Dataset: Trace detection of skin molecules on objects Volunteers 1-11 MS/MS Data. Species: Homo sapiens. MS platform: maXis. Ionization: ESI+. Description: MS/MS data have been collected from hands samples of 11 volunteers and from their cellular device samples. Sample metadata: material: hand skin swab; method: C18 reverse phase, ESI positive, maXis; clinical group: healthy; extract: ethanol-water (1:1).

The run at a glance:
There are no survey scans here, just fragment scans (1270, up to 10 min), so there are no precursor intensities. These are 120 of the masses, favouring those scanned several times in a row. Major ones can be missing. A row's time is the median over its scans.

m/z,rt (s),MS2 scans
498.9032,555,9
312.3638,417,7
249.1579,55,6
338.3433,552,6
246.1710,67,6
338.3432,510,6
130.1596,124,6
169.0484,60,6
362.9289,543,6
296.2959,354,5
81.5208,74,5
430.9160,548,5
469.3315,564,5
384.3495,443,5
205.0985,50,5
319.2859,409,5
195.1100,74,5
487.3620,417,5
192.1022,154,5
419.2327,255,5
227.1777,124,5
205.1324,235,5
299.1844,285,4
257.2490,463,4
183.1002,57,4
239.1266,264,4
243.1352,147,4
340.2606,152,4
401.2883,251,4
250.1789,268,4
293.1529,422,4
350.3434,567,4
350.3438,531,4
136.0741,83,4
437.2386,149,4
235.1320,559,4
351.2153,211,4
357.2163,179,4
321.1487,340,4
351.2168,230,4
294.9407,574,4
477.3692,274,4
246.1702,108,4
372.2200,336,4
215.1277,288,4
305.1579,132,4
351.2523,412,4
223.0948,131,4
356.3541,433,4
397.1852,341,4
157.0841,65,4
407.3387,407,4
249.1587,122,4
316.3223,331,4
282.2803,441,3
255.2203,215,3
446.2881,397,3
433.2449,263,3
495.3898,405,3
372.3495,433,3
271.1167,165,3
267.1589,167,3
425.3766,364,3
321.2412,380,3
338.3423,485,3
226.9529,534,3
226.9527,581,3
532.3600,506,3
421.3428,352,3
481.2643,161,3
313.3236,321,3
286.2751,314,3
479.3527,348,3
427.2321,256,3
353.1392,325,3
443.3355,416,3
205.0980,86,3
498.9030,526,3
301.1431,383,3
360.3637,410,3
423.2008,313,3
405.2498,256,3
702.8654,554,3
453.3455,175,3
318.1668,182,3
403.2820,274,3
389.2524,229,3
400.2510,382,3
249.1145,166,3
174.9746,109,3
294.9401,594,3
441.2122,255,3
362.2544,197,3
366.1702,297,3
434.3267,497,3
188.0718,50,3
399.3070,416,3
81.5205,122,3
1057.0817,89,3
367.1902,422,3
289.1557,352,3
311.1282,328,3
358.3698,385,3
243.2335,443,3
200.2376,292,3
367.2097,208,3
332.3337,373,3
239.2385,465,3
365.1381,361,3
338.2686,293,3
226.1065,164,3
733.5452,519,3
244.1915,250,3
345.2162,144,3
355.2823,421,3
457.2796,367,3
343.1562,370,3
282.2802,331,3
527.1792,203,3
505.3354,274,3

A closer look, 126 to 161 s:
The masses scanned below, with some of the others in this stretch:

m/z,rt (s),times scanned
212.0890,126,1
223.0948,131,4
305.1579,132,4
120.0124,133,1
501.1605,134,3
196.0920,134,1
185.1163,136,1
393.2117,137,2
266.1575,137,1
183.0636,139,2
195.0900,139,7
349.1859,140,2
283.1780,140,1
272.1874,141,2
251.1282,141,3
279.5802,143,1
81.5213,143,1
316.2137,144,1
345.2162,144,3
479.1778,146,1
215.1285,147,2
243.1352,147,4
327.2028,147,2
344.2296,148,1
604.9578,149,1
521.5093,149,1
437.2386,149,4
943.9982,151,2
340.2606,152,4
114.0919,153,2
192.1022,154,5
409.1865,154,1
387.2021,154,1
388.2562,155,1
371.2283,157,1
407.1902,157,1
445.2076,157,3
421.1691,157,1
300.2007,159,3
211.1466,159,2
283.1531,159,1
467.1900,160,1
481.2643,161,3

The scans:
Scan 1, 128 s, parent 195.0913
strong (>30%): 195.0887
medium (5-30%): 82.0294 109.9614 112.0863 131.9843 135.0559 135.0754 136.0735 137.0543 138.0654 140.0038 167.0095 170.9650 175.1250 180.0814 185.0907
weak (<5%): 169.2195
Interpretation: No annotation.

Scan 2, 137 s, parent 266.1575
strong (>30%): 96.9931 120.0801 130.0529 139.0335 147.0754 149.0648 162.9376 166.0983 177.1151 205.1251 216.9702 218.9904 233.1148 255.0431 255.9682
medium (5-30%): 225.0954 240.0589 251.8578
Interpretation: Fragments with one fitting formula: 120.0801 C8H10N+.

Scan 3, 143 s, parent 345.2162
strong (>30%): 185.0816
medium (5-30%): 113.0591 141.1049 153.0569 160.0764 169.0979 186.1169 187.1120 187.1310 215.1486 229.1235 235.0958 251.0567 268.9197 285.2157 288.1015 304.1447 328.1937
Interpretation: Formula candidates: C15H29N4O5+, score 0.69. Top candidate: [M+H]+ of C15H28N4O5. Assuming C15H29N4O5+: fragment formulas: 215.1486 C9H19N4O2+, 187.1120 C13H15O+, 169.0979 C8H13N2O2+, 160.0764 C10H10NO+, 113.0591 C6H9O2+.

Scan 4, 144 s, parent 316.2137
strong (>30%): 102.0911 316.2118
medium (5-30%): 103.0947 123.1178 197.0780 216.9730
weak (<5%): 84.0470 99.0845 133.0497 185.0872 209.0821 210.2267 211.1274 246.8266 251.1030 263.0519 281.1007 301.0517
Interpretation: Fragments with one fitting formula: 123.1178 C9H15+.

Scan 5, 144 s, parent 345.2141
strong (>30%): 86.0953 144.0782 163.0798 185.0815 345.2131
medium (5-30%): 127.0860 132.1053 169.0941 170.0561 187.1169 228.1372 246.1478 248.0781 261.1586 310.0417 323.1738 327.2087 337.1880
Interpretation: Fragments with one fitting formula: 86.0953 C5H12N+.

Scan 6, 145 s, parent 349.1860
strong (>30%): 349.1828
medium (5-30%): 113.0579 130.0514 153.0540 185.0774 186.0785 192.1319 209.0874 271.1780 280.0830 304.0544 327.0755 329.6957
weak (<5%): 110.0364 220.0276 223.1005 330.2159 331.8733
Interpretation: Best ion formula, uncertain: C14H30NaO8+. Another ion of the same compound would help confirm this.

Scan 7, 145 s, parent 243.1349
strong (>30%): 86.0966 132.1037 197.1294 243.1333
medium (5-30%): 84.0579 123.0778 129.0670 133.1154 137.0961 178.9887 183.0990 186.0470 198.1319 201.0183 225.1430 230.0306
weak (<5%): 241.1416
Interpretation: Ion C11H19N2O4+, likely [M+H]+ of C11H18N2O4; structure open.

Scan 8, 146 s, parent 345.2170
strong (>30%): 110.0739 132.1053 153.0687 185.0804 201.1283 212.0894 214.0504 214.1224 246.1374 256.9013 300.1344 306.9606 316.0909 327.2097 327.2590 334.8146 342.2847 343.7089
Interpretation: Best ion formula, uncertain: C15H29N4O5+. This spectrum alone may not be enough to confirm it.

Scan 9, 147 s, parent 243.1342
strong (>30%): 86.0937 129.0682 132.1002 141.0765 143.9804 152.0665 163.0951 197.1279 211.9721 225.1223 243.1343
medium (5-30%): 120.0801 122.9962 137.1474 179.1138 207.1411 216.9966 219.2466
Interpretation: Best ion formula, uncertain: C11H19N2O4+. A better scan would help confirm this. Much of the strong signal is not assigned to this ion.

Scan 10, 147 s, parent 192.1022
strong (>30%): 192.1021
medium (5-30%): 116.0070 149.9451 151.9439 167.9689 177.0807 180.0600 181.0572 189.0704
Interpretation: Best ion formula, uncertain: C11H14NO2+. A better scan would help confirm this.

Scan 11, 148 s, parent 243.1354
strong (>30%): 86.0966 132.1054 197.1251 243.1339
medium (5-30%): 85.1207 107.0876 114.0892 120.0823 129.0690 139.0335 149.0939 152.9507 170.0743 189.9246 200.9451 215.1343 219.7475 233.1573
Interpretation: Best ion formula, uncertain: C11H19N2O4+. A better scan would help confirm this. Much of the strong signal is not assigned to this ion.

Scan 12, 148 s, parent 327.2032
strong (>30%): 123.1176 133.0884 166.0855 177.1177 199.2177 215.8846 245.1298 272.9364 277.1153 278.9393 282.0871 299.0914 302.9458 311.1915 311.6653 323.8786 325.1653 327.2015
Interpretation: Best ion formula, uncertain: C14H31O8+. A better scan would help confirm this. Much of the strong signal is not assigned to this ion.

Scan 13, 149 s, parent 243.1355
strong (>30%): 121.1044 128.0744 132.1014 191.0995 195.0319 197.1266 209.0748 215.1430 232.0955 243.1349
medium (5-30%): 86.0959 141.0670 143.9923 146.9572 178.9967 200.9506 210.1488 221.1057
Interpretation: Ion C11H19N2O4+, likely [M+H]+ of C11H18N2O4; structure open. Much of the strong signal is not assigned to this ion.

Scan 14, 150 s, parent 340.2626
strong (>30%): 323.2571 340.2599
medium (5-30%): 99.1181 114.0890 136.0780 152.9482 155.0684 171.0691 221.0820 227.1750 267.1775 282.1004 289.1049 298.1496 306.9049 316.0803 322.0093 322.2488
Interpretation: Best ion formula, uncertain: C18H34N3O3+. Much of the strong signal is not assigned to this ion.

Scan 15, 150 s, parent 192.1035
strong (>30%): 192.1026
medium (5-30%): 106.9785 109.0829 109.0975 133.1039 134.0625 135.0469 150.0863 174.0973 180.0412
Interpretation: Best ion formula, uncertain: C11H14NO2+. Much of the strong signal is not assigned to this ion.

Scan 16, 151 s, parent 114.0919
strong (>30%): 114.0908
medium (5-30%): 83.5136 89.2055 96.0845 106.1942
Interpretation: Best ion formula, uncertain: C6H12NO+. A better scan would help confirm this.

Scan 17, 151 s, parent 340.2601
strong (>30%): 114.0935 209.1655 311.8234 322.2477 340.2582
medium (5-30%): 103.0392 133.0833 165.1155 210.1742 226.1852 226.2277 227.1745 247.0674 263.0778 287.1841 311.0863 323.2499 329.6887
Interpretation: Neutral losses: H2O to 322.2477. Fragments with one fitting formula: 103.0392 C4H7O3+.

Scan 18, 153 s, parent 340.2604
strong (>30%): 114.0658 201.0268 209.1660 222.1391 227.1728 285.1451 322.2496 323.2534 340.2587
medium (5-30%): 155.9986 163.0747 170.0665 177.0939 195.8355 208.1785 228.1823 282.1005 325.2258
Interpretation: No annotation.

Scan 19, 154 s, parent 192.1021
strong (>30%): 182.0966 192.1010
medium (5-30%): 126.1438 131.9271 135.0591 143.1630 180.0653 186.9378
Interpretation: Best ion formula, uncertain: C11H14NO2+. A better scan would help confirm this. Much of the strong signal is not assigned to this ion.

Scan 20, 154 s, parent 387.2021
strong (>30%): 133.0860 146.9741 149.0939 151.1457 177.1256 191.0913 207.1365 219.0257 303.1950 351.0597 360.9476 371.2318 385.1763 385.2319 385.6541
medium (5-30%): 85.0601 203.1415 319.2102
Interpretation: Neutral losses: C6H12O6 to 207.1365.

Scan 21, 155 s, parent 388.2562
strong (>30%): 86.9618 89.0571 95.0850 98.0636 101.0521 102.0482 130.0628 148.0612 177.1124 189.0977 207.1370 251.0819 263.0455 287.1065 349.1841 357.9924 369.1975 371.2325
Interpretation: Best ion formula, uncertain: C16H38NO9+. This spectrum alone may not be enough to confirm it. Much of the strong signal is not assigned to this ion.

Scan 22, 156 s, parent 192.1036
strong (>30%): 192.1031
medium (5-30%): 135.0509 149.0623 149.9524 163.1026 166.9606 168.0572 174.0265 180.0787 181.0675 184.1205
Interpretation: Best ion formula, uncertain: C11H14NO2+. A better scan would help confirm this.

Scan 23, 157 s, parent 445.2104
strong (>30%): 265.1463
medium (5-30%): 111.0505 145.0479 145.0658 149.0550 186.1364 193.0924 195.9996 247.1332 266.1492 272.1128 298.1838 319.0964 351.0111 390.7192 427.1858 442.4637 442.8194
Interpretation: Unknown.

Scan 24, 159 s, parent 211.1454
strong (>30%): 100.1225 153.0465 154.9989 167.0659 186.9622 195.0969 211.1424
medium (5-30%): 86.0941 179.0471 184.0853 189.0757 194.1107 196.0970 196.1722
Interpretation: Best ion formula, uncertain: C11H19N2O2+. Much of the strong signal is not assigned to this ion.

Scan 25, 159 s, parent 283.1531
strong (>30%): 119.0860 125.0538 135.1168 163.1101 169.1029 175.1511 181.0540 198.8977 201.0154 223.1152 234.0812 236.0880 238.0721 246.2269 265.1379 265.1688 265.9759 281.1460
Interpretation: Fragments with one fitting formula: 135.1168 C10H15+, 119.0860 C9H11+.

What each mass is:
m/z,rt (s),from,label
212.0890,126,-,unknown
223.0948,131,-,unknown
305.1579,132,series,"likely a PEG-type polymer or detergent, in a series with steps of C2H4O"
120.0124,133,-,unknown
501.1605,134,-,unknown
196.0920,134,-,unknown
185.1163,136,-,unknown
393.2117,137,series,"likely a PEG-type polymer or detergent, in a series with steps of C2H4O"
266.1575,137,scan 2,unknown
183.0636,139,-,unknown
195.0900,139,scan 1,unknown
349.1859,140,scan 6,"tentatively C14H30NaO8+, in a PEG-type series, so probably a contaminant"
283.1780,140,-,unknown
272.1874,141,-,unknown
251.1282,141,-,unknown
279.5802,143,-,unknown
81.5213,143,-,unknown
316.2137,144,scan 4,unknown
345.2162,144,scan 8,tentatively C15H29N4O5+
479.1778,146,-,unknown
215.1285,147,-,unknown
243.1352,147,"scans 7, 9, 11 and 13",probably C11H18N2O4 [M+H]+
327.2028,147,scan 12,tentatively C14H31O8+ (the spectrum may be mixed)
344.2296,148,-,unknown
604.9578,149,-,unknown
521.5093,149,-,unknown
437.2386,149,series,"likely a PEG-type polymer or detergent, in a series with steps of C2H4O"
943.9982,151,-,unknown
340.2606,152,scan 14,tentatively C18H34N3O3+ (the spectrum may be mixed)
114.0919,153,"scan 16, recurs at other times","tentatively C6H12NO+ (perhaps background, or a peak's tail)"
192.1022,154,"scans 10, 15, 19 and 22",tentatively C11H14NO2+
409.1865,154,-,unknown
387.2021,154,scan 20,unknown
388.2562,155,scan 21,tentatively C16H38NO9+ (the spectrum may be mixed)
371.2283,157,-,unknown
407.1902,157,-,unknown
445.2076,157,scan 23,unknown
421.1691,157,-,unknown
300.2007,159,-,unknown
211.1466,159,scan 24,tentatively C11H19N2O2+ (the spectrum may be mixed)
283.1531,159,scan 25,unknown
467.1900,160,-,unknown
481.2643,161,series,"likely a PEG-type polymer or detergent, in a series with steps of C2H4O"